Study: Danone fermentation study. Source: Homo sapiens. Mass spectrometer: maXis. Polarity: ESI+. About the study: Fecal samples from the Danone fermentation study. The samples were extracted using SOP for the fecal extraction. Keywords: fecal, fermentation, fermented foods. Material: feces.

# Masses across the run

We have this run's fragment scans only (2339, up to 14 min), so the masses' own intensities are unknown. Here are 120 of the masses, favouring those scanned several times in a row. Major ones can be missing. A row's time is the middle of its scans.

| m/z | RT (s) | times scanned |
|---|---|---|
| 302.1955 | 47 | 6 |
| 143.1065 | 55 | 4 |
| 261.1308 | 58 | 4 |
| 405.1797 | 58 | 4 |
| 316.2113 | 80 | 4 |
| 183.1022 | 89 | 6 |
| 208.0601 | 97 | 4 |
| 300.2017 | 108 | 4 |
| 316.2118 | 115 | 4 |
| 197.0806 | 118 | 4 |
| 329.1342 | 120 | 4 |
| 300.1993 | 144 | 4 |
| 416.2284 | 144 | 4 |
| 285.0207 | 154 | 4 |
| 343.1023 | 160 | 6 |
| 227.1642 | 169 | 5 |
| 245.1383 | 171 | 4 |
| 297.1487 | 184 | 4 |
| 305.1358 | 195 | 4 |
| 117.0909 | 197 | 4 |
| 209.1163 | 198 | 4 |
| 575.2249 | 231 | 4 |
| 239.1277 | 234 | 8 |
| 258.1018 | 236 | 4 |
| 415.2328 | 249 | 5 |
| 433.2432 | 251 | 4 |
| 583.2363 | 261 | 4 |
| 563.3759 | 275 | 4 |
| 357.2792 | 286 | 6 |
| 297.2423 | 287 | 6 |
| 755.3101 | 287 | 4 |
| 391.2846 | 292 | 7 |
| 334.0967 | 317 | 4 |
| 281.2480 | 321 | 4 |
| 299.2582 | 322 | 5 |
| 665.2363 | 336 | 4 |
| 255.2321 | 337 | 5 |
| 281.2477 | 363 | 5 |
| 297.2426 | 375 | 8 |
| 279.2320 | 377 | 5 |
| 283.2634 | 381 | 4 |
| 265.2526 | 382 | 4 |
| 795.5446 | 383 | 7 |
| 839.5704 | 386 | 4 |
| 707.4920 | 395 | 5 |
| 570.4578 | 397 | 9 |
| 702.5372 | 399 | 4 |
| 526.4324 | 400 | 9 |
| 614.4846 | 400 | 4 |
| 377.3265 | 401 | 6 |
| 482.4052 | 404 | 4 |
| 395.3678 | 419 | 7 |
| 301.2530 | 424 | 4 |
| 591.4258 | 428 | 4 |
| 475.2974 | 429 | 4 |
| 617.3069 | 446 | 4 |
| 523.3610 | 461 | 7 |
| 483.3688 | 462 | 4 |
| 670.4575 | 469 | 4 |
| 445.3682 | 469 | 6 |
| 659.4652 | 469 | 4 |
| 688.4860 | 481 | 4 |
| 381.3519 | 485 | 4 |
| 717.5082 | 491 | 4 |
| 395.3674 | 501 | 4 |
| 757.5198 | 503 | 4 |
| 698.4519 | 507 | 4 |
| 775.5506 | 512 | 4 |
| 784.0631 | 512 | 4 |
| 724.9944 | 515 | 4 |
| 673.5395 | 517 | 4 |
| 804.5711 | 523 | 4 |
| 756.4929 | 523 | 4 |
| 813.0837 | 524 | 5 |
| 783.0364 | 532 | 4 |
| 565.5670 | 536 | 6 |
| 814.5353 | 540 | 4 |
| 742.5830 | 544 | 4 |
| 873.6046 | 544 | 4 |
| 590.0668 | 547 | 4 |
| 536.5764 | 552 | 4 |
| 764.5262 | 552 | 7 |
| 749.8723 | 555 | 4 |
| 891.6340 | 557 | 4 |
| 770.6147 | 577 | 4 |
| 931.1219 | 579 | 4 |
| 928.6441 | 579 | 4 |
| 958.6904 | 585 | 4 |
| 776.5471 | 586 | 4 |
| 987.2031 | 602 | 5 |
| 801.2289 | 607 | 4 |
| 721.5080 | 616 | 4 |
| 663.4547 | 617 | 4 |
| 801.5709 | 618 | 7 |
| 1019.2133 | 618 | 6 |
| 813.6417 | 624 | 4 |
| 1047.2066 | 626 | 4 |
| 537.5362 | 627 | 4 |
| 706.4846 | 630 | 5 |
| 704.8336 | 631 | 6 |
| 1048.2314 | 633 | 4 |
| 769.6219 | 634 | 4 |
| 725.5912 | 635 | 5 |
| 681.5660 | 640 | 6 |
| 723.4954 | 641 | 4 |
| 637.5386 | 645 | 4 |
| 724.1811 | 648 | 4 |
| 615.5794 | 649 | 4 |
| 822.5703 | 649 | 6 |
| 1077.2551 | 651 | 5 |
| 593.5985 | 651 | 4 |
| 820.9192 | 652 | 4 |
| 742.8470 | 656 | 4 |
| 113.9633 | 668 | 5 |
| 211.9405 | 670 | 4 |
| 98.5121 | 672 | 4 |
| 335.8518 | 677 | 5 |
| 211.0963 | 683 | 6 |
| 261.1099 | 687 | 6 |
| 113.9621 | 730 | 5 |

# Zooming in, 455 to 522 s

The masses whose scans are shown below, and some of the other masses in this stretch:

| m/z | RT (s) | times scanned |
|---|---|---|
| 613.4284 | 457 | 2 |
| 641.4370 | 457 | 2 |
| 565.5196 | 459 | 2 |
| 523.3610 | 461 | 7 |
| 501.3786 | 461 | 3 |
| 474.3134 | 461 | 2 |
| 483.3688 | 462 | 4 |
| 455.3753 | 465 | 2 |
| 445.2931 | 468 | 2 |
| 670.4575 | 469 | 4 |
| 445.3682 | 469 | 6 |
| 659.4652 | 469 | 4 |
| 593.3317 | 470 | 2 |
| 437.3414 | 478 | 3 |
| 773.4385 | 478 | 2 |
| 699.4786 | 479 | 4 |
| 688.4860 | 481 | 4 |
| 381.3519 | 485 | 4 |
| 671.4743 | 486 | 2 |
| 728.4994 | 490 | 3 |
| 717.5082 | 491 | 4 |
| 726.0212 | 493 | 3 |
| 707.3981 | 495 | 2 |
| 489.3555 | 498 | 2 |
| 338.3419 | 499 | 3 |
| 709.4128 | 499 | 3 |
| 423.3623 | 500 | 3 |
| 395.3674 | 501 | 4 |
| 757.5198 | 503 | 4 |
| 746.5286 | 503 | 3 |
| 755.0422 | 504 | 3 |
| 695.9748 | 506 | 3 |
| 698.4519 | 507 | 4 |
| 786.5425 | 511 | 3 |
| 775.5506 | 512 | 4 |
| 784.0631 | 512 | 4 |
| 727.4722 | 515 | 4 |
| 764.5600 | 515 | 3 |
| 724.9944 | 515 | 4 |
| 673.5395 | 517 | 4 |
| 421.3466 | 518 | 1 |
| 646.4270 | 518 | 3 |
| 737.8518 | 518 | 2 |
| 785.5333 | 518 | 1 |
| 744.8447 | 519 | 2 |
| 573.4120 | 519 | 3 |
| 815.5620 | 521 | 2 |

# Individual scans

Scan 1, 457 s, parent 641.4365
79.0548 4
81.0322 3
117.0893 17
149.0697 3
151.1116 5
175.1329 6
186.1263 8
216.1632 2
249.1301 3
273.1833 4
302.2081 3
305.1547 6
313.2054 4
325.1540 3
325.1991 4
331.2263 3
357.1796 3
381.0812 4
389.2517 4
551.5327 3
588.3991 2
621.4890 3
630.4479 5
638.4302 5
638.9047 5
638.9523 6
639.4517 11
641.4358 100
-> Fragments with one fitting formula: 151.1116 C10H15O+, 79.0548 C6H7+.

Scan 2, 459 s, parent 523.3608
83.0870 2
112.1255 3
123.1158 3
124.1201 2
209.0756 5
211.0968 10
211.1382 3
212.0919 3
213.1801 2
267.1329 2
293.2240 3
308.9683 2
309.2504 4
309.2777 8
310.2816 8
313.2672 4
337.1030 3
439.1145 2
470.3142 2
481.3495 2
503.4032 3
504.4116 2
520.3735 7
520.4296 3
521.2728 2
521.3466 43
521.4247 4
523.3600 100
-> Best ion formula, uncertain: C30H51O7+. This scan alone may not settle the call.

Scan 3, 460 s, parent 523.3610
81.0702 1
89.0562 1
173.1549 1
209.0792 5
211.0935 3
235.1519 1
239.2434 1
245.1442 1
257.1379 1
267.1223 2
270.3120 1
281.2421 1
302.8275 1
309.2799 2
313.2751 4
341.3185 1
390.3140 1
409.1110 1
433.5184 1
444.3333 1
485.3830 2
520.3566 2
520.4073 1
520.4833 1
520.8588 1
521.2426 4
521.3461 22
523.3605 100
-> Best ion formula, uncertain: C30H51O7+. This scan alone may not settle the call.

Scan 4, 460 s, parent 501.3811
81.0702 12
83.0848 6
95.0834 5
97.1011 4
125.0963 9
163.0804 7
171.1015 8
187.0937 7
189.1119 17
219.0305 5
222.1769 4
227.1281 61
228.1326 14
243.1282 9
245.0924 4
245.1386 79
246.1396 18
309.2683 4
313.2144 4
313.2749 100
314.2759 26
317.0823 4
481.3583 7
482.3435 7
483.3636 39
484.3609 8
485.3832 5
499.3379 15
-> Best ion formula, uncertain: C28H53O7+. Another ion of the same compound would help confirm this.

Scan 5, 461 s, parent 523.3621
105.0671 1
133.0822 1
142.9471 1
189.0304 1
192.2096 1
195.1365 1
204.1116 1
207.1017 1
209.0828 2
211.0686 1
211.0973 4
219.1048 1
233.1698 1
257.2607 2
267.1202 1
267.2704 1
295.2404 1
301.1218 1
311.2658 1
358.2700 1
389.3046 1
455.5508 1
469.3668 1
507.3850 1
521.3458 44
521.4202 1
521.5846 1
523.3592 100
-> Best ion formula, uncertain: C30H51O7+. This scan alone may not settle the call.

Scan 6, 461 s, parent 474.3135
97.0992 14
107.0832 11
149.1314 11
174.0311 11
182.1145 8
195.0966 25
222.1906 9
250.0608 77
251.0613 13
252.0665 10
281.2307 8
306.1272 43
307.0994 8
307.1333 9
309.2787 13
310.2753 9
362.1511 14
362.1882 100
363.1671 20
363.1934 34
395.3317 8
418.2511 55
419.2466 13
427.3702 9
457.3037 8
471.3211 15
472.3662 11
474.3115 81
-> Precursor loses C4H8 to 418.2511. Fragments with one fitting formula: 149.1314 C11H17+.

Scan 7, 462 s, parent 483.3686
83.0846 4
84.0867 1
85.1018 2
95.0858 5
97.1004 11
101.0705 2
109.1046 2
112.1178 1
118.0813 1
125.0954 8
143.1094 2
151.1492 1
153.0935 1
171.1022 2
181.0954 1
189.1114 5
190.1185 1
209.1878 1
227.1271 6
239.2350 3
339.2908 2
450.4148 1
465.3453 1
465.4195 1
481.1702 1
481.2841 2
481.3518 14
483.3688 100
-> Fragments with one fitting formula: 101.0705 C4H9N2O+, 97.1004 C7H13+, 95.0858 C7H11+, 83.0846 C6H11+.

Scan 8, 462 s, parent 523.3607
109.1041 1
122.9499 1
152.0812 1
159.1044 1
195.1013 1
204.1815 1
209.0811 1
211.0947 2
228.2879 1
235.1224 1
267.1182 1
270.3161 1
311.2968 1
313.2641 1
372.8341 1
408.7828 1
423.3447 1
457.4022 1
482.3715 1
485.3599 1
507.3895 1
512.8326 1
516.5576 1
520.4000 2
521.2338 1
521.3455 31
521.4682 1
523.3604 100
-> Best ion formula, uncertain: C30H51O7+. This scan alone may not settle the call.

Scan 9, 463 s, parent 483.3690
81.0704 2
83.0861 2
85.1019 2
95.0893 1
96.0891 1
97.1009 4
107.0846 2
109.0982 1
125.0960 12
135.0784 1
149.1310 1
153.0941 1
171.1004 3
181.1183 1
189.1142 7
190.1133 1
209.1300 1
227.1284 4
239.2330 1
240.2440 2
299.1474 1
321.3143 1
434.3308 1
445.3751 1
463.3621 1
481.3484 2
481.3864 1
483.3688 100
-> Fragments with one fitting formula: 125.0960 C8H13O+, 107.0846 C8H11+, 97.1009 C7H13+, 83.0861 C6H11+, 81.0704 C6H9+. Candidate ion formulas, none certain: C29H47N4O2+, score 0.09.

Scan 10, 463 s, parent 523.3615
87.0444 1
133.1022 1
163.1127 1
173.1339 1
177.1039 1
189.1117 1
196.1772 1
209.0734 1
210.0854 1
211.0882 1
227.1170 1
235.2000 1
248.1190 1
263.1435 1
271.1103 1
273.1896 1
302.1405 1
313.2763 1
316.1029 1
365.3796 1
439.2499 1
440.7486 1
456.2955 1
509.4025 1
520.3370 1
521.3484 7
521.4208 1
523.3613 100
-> Best ion formula, uncertain: C30H51O7+. This scan alone may not settle the call.

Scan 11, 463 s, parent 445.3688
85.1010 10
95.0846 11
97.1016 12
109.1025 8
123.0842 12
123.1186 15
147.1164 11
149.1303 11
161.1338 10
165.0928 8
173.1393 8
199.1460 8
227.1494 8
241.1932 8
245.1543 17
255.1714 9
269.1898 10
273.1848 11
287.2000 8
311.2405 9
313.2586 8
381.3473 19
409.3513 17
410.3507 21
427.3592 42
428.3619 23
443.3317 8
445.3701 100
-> Fragments with one fitting formula: 173.1393 C7H17N4O+, 147.1164 C11H15+, 97.1016 C7H13+, 95.0846 C7H11+, 85.1010 C6H13+.

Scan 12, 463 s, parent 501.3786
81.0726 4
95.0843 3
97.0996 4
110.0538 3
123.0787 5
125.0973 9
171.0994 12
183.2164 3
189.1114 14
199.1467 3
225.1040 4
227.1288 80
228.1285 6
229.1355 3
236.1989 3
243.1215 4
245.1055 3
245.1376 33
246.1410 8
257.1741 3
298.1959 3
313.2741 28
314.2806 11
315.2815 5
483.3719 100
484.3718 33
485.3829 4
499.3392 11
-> Composition C28H53O7+; not identified further. Another ion of the same compound would help confirm this.

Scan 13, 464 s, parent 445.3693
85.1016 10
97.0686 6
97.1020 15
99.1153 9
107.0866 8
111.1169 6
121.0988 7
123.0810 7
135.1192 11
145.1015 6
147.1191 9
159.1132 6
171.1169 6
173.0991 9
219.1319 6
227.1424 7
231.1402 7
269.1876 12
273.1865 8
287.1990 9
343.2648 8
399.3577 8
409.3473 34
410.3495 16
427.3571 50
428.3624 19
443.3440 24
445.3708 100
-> Precursor loses H2O to 427.3571, 2 H2O to 409.3473. Fragments with one fitting formula: 171.1169 C13H15+, 145.1015 C11H13+, 111.1169 C8H15+, 85.1016 C6H13+.

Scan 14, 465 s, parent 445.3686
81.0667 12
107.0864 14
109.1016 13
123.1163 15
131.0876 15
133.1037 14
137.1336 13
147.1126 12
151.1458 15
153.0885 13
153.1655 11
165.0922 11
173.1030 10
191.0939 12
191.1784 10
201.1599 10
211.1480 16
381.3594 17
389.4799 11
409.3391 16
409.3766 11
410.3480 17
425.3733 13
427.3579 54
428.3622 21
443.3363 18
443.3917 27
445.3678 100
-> Best ion formula, uncertain: C29H49O3+.

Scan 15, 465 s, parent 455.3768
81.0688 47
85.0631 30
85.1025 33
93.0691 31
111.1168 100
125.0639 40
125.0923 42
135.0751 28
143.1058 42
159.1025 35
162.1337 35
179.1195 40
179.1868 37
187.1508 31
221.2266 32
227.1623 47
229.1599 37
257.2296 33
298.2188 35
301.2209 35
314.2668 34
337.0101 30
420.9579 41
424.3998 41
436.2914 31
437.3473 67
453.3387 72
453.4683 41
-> Fragments with one fitting formula: 111.1168 C8H15+, 93.0691 C7H9+.

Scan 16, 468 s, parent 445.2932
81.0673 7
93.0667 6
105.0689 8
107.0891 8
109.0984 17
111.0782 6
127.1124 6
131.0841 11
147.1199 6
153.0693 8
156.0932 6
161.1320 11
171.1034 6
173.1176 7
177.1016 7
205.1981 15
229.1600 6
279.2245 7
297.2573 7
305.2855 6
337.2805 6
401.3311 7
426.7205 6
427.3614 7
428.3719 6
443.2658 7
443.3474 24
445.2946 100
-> Fragments with one fitting formula: 173.1176 C9H17O3+, 161.1320 C12H17+, 105.0689 C8H9+.

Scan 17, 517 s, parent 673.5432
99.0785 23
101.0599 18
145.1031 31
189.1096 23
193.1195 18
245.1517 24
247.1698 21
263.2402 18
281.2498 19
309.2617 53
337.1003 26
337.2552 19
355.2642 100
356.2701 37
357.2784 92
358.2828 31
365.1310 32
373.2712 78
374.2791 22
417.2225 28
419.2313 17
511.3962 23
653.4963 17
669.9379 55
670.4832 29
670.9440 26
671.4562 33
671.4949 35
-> Best ion formula, uncertain: C42H73O6+. This scan alone may not settle the call.

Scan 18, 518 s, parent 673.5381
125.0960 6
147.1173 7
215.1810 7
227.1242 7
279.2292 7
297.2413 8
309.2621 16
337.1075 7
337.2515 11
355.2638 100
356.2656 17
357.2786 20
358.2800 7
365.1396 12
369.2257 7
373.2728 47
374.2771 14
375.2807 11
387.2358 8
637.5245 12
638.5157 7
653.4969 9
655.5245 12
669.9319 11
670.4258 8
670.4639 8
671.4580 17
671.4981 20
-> Composition C42H73O6+; not identified further. This scan alone may not settle the call. Confidence 0.96.
Assigned peaks:
  125.0960 C8H13O+
  147.1173 C11H15+
  297.2413 C18H33O3+
  337.2515 C24H33O+
  355.2638 C24H35O2+
  357.2786 C24H37O2+
  369.2257 C20H33O6+
  373.2728 C24H37O3+

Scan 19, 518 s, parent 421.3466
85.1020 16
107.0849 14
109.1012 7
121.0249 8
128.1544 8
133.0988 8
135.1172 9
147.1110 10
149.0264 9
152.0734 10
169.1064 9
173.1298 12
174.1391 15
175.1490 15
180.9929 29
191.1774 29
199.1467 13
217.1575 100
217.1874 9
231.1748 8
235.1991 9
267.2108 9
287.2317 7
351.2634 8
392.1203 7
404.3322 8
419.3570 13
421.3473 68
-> Best ion formula, uncertain: C30H45O+.

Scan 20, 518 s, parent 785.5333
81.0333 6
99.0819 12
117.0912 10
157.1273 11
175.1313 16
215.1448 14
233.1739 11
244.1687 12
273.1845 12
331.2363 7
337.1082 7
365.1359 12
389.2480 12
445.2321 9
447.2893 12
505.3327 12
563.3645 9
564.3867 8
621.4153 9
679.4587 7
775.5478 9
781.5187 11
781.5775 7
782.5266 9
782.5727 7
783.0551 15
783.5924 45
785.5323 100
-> Fragments with one fitting formula: 117.0912 C6H13O2+, 81.0333 C5H5O+.

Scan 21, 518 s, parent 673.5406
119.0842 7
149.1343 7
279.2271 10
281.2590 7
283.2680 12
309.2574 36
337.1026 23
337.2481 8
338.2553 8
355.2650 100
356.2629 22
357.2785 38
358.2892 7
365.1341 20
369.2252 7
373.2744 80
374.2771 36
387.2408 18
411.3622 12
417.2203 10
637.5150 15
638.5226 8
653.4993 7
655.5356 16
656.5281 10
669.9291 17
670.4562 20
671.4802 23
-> Composition C42H73O6+; not identified further. This scan alone may not settle the call.

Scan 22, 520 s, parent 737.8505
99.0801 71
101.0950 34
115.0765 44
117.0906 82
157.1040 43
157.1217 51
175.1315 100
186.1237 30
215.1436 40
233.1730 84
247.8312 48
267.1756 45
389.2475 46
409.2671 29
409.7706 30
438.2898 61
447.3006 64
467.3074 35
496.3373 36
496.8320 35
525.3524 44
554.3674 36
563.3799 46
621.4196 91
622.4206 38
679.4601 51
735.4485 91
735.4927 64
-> Fragments with one fitting formula: 117.0906 C6H13O2+, 99.0801 C6H11O+.

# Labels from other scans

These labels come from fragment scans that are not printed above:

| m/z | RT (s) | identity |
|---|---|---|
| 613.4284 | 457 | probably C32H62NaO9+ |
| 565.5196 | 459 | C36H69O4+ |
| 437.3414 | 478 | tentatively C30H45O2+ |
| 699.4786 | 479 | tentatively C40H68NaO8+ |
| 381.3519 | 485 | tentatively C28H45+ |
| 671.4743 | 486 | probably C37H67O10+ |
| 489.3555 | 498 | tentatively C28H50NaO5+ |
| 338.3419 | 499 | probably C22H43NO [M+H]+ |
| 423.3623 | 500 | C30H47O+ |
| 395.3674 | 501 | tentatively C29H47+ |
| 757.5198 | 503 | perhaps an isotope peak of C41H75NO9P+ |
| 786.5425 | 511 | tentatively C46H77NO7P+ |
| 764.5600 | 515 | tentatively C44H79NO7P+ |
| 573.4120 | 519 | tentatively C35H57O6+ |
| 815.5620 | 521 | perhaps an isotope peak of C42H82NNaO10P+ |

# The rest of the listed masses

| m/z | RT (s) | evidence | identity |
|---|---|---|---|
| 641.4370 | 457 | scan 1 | unknown |
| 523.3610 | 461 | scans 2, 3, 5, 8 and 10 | tentatively C30H51O7+ |
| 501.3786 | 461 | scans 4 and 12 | tentatively C28H53O7+ |
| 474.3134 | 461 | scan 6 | unknown |
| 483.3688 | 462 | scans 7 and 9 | unknown |
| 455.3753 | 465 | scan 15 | unknown |
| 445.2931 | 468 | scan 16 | unknown |
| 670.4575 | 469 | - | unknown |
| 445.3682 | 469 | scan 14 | tentatively C29H49O3+ |
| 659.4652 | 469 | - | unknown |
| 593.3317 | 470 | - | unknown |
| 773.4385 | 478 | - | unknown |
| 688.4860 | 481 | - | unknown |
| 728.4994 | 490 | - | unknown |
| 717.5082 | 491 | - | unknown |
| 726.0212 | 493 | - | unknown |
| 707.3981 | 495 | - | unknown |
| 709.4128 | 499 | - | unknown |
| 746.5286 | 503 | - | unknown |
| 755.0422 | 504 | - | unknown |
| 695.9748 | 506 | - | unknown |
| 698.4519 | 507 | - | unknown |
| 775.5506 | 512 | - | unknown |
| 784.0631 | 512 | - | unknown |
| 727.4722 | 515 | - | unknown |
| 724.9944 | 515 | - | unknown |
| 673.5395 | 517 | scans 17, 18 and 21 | tentatively C42H73O6+ |
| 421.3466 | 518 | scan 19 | tentatively C30H45O+ |
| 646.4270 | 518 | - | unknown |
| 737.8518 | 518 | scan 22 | unknown |
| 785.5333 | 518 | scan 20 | unknown |
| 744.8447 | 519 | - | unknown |